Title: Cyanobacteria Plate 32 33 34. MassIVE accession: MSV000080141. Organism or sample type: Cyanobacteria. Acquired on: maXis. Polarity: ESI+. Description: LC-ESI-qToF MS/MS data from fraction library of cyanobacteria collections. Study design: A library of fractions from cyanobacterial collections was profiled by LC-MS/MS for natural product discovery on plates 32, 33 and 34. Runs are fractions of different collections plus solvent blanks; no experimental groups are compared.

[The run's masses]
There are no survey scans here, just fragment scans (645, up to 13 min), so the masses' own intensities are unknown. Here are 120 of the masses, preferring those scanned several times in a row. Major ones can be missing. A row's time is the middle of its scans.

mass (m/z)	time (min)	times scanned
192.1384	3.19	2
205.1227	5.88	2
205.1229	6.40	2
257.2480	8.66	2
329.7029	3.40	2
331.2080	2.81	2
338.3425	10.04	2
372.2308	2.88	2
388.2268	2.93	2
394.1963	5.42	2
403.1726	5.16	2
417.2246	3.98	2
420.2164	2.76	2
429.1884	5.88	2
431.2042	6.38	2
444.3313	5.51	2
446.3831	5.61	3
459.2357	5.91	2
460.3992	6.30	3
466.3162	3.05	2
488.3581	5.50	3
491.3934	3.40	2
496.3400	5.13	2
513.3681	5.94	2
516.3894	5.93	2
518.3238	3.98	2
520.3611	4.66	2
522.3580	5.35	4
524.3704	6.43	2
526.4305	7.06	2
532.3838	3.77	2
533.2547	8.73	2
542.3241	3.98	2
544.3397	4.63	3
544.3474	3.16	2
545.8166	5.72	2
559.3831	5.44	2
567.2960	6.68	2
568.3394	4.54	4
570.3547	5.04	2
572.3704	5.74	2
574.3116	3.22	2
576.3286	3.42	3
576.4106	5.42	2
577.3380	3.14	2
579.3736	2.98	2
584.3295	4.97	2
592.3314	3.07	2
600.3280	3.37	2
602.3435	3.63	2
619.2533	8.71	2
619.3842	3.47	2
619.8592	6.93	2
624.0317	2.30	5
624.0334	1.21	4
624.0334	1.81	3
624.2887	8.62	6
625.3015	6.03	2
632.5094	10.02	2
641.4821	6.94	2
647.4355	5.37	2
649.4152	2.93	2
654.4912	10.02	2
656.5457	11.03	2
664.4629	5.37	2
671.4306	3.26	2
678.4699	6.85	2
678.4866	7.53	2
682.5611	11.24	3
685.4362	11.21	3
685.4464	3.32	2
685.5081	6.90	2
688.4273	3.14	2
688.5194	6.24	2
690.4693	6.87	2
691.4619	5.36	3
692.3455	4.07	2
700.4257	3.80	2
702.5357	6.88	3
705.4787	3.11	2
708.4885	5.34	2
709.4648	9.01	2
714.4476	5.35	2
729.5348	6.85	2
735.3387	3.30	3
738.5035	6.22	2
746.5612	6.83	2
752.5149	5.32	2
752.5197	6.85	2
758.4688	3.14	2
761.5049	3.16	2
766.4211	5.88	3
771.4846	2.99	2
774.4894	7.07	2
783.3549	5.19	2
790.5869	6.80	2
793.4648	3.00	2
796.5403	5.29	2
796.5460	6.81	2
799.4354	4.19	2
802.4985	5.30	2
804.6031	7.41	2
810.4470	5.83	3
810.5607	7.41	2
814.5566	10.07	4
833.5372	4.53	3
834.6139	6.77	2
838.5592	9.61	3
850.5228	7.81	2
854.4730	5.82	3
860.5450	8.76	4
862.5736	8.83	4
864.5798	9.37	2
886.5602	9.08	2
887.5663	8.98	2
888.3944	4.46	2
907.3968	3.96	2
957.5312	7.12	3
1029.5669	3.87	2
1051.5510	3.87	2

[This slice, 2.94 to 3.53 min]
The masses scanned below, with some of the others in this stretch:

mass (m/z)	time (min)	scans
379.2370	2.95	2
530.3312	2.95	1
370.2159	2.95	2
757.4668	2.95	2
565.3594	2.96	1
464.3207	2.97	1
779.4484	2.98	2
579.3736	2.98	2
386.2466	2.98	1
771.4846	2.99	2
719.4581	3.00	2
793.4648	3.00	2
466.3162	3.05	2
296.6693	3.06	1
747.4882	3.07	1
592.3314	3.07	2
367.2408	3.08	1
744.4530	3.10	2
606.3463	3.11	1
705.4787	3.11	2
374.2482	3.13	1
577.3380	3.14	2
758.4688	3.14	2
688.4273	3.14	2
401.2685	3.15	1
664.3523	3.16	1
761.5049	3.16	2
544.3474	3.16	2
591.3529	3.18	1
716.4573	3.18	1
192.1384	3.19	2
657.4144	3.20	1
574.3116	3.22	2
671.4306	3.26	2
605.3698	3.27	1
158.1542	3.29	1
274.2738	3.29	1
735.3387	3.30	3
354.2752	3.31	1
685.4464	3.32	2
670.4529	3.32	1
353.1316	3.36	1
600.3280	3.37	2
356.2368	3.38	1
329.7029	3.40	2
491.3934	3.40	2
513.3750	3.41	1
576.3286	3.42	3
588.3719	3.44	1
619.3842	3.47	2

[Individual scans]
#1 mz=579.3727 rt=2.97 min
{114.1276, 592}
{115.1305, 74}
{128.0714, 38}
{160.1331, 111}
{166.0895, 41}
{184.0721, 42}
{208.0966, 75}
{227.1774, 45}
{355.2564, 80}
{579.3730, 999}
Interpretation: C30H51N4O7+; most likely C30H50N4O7 as [M+H]+. No structure assigned. Confidence 0.71. Class: Peptidomimetics.
Peak assignments: m/z 114.1276 C7H16N+ | m/z 128.0714 C6H10NO2+ | m/z 160.1331 C8H18NO2+ | m/z 208.0966 C11H14NO3+ | m/z 227.1774 C12H23N2O2+ | m/z 355.2564 C14H35N4O6+ | m/z 579.3730 C30H51N4O7+ (precursor)

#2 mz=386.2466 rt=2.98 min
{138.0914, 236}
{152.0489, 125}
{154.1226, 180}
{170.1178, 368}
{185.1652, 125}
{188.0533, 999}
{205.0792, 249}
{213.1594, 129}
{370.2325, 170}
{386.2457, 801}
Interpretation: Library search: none. Ranked ion formulas (unconfirmed): C19H36N3O3S+ 0.12.

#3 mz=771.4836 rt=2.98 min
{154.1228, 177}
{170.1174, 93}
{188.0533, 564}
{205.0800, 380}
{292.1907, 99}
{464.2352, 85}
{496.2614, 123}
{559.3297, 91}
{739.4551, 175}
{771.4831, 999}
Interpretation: C41H67N6O6S+; most likely C41H66N6O6S as [M+H]+. No structure assigned. Confidence 0.98. Class: Peptidomimetics.
Peak assignments: m/z 154.1228 C9H16NO+ | m/z 170.1174 C9H16NO2+ | m/z 188.0533 C11H10NS+ | m/z 205.0800 C11H13N2S+ | m/z 292.1907 C17H26NO3+ | m/z 739.4551 C40H63N6O5S+ (loss of CH4O) | m/z 771.4831 C41H67N6O6S+ (precursor)

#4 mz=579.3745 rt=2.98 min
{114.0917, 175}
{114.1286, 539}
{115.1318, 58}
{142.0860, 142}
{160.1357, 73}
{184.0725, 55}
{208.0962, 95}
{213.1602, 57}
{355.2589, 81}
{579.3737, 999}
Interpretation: Tentative composition C30H51N4O7+. Confidence 0.73. Class: Peptidomimetics.
Peak assignments: m/z 114.0917 C6H12NO+ | m/z 114.1286 C7H16N+ | m/z 142.0860 C7H12NO2+ | m/z 213.1602 C11H21N2O2+ | m/z 355.2589 C19H35N2O4+ | m/z 579.3737 C30H51N4O7+ (precursor)

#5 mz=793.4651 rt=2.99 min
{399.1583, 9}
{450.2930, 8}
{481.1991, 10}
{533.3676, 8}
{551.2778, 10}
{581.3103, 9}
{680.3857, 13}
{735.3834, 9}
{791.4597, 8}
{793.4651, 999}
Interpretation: Comes out with scan 3, and together they fit one molecule, C41H66N6O6S, as [M+H]+ there and [M+Na]+ here. The ion is then C41H66N6NaO6S+.
Peak assignments: m/z 481.1991 C22H30N6NaO3S+ | m/z 793.4651 C41H66N6NaO6S+ (precursor)
Possible structures for C41H66N6O6S [M+Na]+ (probability): CCC(C)C(C(CC(=O)N1CCCC1C(OC)C(C)C(=O)NC(Cc1ccccc1)c1nccs1)OC)N(C)C(=O)C(NC(=O)C(NC)C(C)C)C(C)C, p=42% | CCC(C)C(C(CC(=O)N1CCCC1C(OC)C(C)C(=O)NC(Cc1ccccc1)c1nccs1)OC)N(C)C(=O)C(NC(=O)C(C)(C)CNC)C(C)C, p=12% | none of these, p=46%

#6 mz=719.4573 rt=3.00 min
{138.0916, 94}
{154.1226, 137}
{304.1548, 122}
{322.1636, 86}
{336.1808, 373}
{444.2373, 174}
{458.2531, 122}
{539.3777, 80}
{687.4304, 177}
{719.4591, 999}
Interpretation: C38H63N4O9+; most likely C38H62N4O9 as [M+H]+. No structure assigned. Confidence 0.90. Class: Peptidomimetics.
Peak assignments: m/z 138.0916 C8H12NO+ | m/z 154.1226 C9H16NO+ | m/z 304.1548 C17H22NO4+ | m/z 336.1808 C18H26NO5+ | m/z 687.4304 C37H59N4O8+ (loss of CH4O) | m/z 719.4591 C38H63N4O9+ (precursor)

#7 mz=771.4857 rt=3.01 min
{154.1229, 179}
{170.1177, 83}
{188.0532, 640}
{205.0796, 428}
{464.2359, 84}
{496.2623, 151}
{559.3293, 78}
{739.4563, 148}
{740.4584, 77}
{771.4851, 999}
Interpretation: C41H67N6O6S+; most likely C41H66N6O6S as [M+H]+. No structure assigned. Confidence 0.98. Class: Peptidomimetics.
Peak assignments: m/z 154.1229 C9H16NO+ | m/z 170.1177 C9H16NO2+ | m/z 188.0532 C11H10NS+ | m/z 205.0796 C11H13N2S+ | m/z 739.4563 C40H63N6O5S+ (loss of CH4O) | m/z 771.4851 C41H67N6O6S+ (precursor)

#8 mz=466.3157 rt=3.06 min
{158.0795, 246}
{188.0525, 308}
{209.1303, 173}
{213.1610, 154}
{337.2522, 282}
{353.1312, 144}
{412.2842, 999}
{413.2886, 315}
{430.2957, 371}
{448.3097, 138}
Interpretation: Tentative composition C26H44NO6+. Another ion of the same compound would help confirm this.

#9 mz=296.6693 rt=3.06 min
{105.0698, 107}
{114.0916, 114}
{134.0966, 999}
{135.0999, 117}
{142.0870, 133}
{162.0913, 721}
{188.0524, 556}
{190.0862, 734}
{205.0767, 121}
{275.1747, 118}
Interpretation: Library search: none. No formula scored well.

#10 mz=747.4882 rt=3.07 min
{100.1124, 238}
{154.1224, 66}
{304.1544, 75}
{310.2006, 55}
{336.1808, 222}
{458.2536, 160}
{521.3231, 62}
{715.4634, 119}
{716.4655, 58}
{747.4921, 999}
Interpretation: [M+H]+ of C40H66N4O9; a weak lead is Symplostatin 3, CCC(C)C(C(CC(=O)N1CCCC1C(OC)C(C)C(=O)OC(Cc1ccccc1)C(=O)O)OC)N(C)C(=O)C(NC(=O)C(C(C)C)N(C)C)C(C)C or something close to it. Confidence 0.62. Class: Peptidomimetics.
Peak assignments: m/z 100.1124 C6H14N+ | m/z 154.1224 C9H16NO+ | m/z 304.1544 C17H22NO4+ | m/z 336.1808 C18H26NO5+ | m/z 715.4634 C39H63N4O8+ (loss of CH4O) | m/z 747.4921 C40H67N4O9+ (precursor)

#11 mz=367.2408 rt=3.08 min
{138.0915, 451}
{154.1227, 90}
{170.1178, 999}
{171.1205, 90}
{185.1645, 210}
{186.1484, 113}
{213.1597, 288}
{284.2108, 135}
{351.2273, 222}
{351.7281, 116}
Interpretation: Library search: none. Ranked ion formulas (unconfirmed): C20H35N2O2S+ 0.13.

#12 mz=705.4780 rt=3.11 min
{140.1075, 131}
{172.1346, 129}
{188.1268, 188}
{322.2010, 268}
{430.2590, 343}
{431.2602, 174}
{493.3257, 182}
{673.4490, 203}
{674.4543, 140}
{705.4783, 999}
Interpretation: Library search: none. No formula scored well. Low-mass fragments fit 172.1346 C9H18NO2+.

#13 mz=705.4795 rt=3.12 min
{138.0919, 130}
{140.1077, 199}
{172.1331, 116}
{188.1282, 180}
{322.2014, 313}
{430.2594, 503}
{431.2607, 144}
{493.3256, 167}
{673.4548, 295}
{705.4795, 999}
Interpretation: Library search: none. No formula scored well. Precursor loses CH4O to 673.4548.

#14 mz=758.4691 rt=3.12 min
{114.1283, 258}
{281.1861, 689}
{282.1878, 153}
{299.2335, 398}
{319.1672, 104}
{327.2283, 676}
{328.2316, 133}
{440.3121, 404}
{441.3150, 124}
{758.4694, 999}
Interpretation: Tentative composition C40H64N5O9+. Confidence 0.51.
Peak assignments: m/z 114.1283 C7H16N+ | m/z 281.1861 C15H25N2O3+ | m/z 299.2335 C16H31N2O3+ | m/z 319.1672 C17H23N2O4+ | m/z 327.2283 C17H31N2O4+ | m/z 758.4694 C40H64N5O9+ (precursor)

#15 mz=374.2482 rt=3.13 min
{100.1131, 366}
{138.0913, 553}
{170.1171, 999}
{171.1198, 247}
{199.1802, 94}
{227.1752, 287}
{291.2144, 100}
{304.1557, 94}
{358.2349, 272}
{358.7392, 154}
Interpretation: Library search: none. Ranked ion formulas (unconfirmed): C18H36N3O3S+ 0.08. Low-mass fragments fit 100.1131 C6H14N+.

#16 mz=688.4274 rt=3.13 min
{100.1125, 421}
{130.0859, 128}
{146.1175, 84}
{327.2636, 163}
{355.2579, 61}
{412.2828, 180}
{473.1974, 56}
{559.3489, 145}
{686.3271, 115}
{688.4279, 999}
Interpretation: C36H58N5O8+; most likely C36H57N5O8 as [M+H]+. No structure assigned. Confidence 0.96.
Peak assignments: m/z 100.1125 C6H14N+ | m/z 130.0859 C6H12NO2+ | m/z 146.1175 C7H16NO2+ | m/z 412.2828 C21H38N3O5+ | m/z 559.3489 C30H47N4O6+ (loss of C6H11NO2) | m/z 688.4279 C36H58N5O8+ (precursor)

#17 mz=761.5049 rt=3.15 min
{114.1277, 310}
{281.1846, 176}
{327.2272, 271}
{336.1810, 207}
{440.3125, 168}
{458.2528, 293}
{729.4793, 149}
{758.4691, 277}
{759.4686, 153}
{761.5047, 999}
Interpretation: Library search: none. No formula scored well. Precursor loses CH4O to 729.4793. Low-mass fragments fit 114.1277 C7H16N+.

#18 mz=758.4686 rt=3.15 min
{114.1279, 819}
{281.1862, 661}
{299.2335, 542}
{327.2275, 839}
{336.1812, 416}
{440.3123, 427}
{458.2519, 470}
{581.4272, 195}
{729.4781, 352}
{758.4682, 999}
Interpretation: Tentative composition C40H64N5O9+. Confidence 0.51.
Peak assignments: m/z 114.1279 C7H16N+ | m/z 281.1862 C15H25N2O3+ | m/z 299.2335 C16H31N2O3+ | m/z 440.3123 C23H42N3O5+ | m/z 458.2519 C21H36N3O8+ | m/z 758.4682 C40H64N5O9+ (precursor)

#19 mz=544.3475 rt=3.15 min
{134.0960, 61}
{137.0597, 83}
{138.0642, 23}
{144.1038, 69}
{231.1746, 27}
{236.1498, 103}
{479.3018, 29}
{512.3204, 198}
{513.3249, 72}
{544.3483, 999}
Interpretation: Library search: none. No formula scored well. Precursor loses CH4O to 512.3204.

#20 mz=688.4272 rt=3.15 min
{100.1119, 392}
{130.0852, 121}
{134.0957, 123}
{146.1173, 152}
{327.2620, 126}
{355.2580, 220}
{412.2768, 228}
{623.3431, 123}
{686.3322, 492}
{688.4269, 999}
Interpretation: C36H58N5O8+; most likely C36H57N5O8 as [M+H]+. No structure assigned. A better scan would help confirm this. Confidence 0.92.
Peak assignments: m/z 100.1119 C6H14N+ | m/z 146.1173 C7H16NO2+ | m/z 412.2768 C16H38N5O7+ | m/z 688.4269 C36H58N5O8+ (precursor)

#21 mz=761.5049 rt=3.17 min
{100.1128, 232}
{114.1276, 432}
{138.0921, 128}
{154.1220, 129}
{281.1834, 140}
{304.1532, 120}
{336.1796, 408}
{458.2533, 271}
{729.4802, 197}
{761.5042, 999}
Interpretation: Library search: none. No formula scored well. Precursor loses CH4O to 729.4802. Low-mass fragments fit 138.0921 C8H12NO+, 114.1276 C7H16N+, 100.1128 C6H14N+.

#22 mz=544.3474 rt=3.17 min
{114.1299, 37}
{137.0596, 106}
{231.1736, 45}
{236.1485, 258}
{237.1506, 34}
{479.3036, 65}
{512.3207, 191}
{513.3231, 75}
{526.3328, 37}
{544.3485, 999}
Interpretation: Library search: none. No formula scored well. Precursor loses CH4O to 512.3207.

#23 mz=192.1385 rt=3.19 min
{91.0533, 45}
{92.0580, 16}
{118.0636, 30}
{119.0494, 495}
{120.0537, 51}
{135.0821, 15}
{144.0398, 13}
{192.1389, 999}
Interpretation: Ion formula C12H18NO+; adduct and structure open. Confidence 0.98. Class: Benzene and substituted derivatives. A better scan would help confirm this.
Peak assignments: m/z 119.0494 C8H7O+ (loss of C4H11N) | m/z 192.1389 C12H18NO+ (precursor)

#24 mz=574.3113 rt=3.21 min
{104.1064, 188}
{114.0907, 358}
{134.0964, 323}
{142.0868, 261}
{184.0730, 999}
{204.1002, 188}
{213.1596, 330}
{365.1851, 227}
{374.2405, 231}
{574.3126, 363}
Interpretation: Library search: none. No formula scored well. Low-mass fragments fit 134.0964 C9H12N+, 104.1064 C5H14NO+. Commonly read as 104.1064 (choline), though other structures fit.

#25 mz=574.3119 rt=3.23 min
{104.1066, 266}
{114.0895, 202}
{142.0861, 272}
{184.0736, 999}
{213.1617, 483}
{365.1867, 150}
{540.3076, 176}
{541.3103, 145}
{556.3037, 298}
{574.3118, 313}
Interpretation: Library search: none. No formula scored well. Precursor loses H2O to 556.3037. Low-mass fragments fit 104.1066 C5H14NO+. Commonly read as 104.1066 (choline), though other structures fit.

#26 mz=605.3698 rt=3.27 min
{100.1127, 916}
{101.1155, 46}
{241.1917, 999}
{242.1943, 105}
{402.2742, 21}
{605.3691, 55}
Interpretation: [M+H]+ of C35H48N4O5; probably Belamide A, COC1=CC(=O)N(C(=O)C(Cc2ccccc2)N(C)C(=O)C(C(C)C)N(C)C(=O)C(C(C)C)N(C)C)C1Cc1ccccc1 or a near isomer. Confidence 0.74.
Peak assignments: m/z 100.1127 C6H14N+ | m/z 241.1917 C13H25N2O2+ | m/z 605.3691 C35H49N4O5+ (precursor)

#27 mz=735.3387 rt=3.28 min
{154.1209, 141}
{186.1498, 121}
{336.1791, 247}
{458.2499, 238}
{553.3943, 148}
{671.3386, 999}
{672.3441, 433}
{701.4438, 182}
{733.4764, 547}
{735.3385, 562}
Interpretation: Tentative composition C37H52N4NaO8S+. Another ion of the same compound would help confirm this. Confidence 0.71.
Peak assignments: m/z 154.1209 C7H17NNaO+ | m/z 186.1498 C10H20NO2+ | m/z 553.3943 C36H49N4O+ (loss of CH3NaO7S) | m/z 735.3385 C37H52N4NaO8S+ (precursor)

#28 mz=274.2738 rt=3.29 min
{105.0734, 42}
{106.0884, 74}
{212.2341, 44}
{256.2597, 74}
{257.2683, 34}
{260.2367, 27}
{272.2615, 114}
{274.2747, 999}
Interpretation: Ion formula C16H36NO2+; adduct and structure open.

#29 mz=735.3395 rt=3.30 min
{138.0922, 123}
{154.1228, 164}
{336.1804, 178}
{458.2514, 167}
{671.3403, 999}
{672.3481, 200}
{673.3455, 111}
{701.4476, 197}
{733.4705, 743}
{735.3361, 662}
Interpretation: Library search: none. No formula scored well. Low-mass fragments fit 138.0922 C8H12NO+.

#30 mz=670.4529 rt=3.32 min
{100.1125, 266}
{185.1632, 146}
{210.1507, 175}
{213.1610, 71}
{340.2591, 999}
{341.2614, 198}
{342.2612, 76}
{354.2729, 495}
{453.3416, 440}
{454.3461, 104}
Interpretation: [M+H]+ of C37H59N5O6; a weak lead is Caldoramide, CCC(C)C(C(=O)N1C(=O)C=C(OC)C1Cc1ccccc1)N(C)C(=O)C(C(C)C)N(C)C(=O)C(NC(=O)C(C(C)C)N(C)C)C(C)C or something close to it. Confidence 0.66.
Peak assignments: m/z 100.1125 C6H14N+ | m/z 210.1507 C12H20NO2+ | m/z 213.1610 C11H21N2O2+ | m/z 340.2591 C18H34N3O3+ | m/z 354.2729 C14H36N5O5+

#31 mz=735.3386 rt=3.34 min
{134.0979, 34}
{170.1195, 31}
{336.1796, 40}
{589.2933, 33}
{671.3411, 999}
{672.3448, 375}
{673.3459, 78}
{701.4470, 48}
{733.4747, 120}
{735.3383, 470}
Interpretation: Tentative composition C37H52N4NaO8S+. Another ion of the same compound would help confirm this. Confidence 0.70.

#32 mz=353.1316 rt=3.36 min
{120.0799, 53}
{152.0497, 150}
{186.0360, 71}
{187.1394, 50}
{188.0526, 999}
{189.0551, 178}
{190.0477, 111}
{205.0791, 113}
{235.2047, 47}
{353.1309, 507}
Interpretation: C20H21N2O2S+; most likely C20H20N2O2S as [M+H]+. No structure assigned. Confidence 0.71.
Peak assignments: m/z 152.0497 C11H6N+ | m/z 188.0526 C11H10NS+ (loss of C9H11NO2) | m/z 205.0791 C11H13N2S+ (loss of C9H8O2) | m/z 353.1309 C20H21N2O2S+ (precursor)

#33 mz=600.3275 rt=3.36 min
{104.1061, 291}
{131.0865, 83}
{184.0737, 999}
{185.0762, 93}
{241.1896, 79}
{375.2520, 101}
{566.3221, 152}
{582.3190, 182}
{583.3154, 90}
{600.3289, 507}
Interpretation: Likely the lipid PC 22:5;O (C30H50NO9P, [M+H]+). Confidence 0.77.
Peak assignments: m/z 131.0865 C10H11+ | m/z 184.0737 C5H15NO4P+ | m/z 375.2520 C23H35O4+ | m/z 582.3190 C30H49NO8P+ (loss of H2O) | m/z 600.3289 C30H51NO9P+ (precursor)

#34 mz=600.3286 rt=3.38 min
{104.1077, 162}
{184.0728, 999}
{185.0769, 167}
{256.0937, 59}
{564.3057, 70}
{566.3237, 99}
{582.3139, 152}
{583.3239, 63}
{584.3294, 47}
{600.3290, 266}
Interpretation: Likely the lipid PC 22:5;O (C30H50NO9P, [M+H]+). Confidence 0.79.
Peak assignments: m/z 104.1077 C5H14NO+ | m/z 184.0728 C5H15NO4P+ | m/z 256.0937 C8H19NO6P+ | m/z 600.3290 C30H51NO9P+ (precursor)

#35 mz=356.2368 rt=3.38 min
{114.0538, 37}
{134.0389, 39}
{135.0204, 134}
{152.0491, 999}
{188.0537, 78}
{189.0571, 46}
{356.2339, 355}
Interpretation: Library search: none. Ranked ion formulas (unconfirmed): C18H34N3O2S+ 0.18.

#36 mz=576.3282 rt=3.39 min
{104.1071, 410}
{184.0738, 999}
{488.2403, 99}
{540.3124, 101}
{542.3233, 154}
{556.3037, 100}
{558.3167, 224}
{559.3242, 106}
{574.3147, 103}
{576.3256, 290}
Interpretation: A weak lead: LPC 20:4;O2, C28H50NO9P, [M+H]+. Confidence 0.67.
Peak assignments: m/z 104.1071 C5H14NO+ | m/z 184.0738 C5H15NO4P+ | m/z 488.2403 C23H39NO8P+ (loss of C5H12O) | m/z 540.3124 C28H47NO7P+ (loss of 2 H2O) | m/z 576.3256 C28H51NO9P+ (precursor)

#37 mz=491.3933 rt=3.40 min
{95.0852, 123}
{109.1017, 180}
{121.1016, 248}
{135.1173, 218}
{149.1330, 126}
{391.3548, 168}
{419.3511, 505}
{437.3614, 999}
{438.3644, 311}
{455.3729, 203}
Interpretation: C27H55O7+; most likely C27H54O7 as [M+H]+. No structure assigned. Confidence 0.96.
Peak assignments: m/z 95.0852 C7H11+ | m/z 109.1017 C8H13+ | m/z 121.1016 C9H13+ | m/z 135.1173 C10H15+ | m/z 149.1330 C11H17+ | m/z 419.3511 C27H47O3+ | m/z 437.3614 C27H49O4+ (loss of 3 H2O) | m/z 455.3729 C27H51O5+ (loss of 2 H2O)

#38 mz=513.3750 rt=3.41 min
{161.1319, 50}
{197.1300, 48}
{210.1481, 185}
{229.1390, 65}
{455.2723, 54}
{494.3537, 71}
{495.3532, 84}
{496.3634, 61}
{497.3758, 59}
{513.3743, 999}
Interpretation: Elutes with scan 37, and the two masses fit one molecule, C27H54O7, as [M+H]+ there and [M+Na]+ here. So this ion is probably C27H54NaO7+.

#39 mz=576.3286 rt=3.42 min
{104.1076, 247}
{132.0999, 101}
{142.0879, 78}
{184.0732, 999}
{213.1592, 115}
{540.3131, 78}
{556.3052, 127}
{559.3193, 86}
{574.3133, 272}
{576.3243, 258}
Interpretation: Tentative composition C28H51NO9P+. Confidence 0.64.
Peak assignments: m/z 104.1076 C5H14NO+ | m/z 184.0732 C5H15NO4P+ | m/z 540.3131 C28H47NO7P+ (loss of 2 H2O)

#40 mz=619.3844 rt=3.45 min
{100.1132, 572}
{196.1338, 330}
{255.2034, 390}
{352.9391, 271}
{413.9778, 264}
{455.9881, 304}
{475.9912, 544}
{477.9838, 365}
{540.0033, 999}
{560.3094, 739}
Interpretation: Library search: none. No formula scored well. Precursor loses C3H9N to 560.3094. Low-mass fragments fit 100.1132 C6H14N+.

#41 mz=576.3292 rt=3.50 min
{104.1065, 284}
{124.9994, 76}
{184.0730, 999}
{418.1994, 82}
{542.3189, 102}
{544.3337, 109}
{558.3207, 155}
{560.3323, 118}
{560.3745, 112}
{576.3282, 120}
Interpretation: C28H51NO9P+; most likely C28H50NO9P as [M+H]+. No structure assigned. Confidence 0.98. Class: Glycerophospholipids.
Peak assignments: m/z 104.1065 C5H14NO+ | m/z 124.9994 C2H6O4P+ | m/z 184.0730 C5H15NO4P+ | m/z 418.1994 C19H33NO7P+ (loss of C9H18O2) | m/z 558.3207 C28H49NO8P+ (loss of H2O) | m/z 576.3282 C28H51NO9P+ (precursor)

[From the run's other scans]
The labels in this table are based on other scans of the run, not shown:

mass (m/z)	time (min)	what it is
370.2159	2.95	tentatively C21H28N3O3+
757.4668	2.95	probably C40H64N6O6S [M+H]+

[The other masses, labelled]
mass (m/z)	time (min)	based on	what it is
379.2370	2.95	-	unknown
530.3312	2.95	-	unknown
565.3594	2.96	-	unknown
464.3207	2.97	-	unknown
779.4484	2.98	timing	probably [M+Na]+ of the molecule that gives 757.4668 (C40H64N6O6S)
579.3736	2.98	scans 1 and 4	probably C30H50N4O7 [M+H]+
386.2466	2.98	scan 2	unknown
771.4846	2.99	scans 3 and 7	probably C41H66N6O6S [M+H]+
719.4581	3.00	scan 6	probably C38H62N4O9 [M+H]+
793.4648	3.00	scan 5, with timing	probably [M+Na]+ of the molecule that gives 771.4846 (C41H66N6O6S)
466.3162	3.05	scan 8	tentatively C26H44NO6+
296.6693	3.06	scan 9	unknown
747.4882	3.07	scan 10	tentatively Symplostatin 3 or an isomer, C40H66N4O9 [M+H]+
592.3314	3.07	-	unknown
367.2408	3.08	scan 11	unknown
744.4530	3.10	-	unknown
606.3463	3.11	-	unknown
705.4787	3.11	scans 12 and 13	unknown
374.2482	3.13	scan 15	unknown
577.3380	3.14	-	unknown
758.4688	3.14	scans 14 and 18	tentatively C40H64N5O9+
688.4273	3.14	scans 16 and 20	probably C36H57N5O8 [M+H]+
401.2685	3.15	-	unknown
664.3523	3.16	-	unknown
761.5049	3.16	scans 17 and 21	unknown
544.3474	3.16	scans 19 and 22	unknown
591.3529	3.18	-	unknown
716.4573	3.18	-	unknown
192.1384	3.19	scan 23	probably C12H18NO+
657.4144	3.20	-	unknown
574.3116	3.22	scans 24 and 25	unknown
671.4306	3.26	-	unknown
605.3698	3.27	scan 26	likely Belamide A or an isomer, C35H48N4O5 [M+H]+
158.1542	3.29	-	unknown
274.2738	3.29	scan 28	probably C16H36NO2+
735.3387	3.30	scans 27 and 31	tentatively C37H52N4NaO8S+
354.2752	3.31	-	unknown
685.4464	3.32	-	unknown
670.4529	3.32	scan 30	tentatively Caldoramide or an isomer, C37H59N5O6 [M+H]+
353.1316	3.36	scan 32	probably C20H20N2O2S [M+H]+
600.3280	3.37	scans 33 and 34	likely PC 22:5;O, C30H50NO9P [M+H]+
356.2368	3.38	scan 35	unknown
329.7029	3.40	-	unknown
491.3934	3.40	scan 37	probably C27H54O7 [M+H]+
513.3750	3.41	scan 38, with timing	probably [M+Na]+ of the molecule that gives 491.3934 (C27H54O7)
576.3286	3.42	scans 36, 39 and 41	tentatively LPC 20:4;O2, C28H50NO9P [M+H]+
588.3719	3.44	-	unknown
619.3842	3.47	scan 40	unknown

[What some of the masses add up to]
- At 2.95 min, 2 masses probably come from one molecule, C40H64N6O6S: 757.4668 [M+H]+ and 779.4484 [M+Na]+.
- At 2.99 min, 2 masses probably come from one molecule, C41H66N6O6S: 771.4846 [M+H]+ and 793.4648 [M+Na]+.
- At 3.40 min, 2 masses probably come from one molecule, C27H54O7: 491.3934 [M+H]+ and 513.3750 [M+Na]+.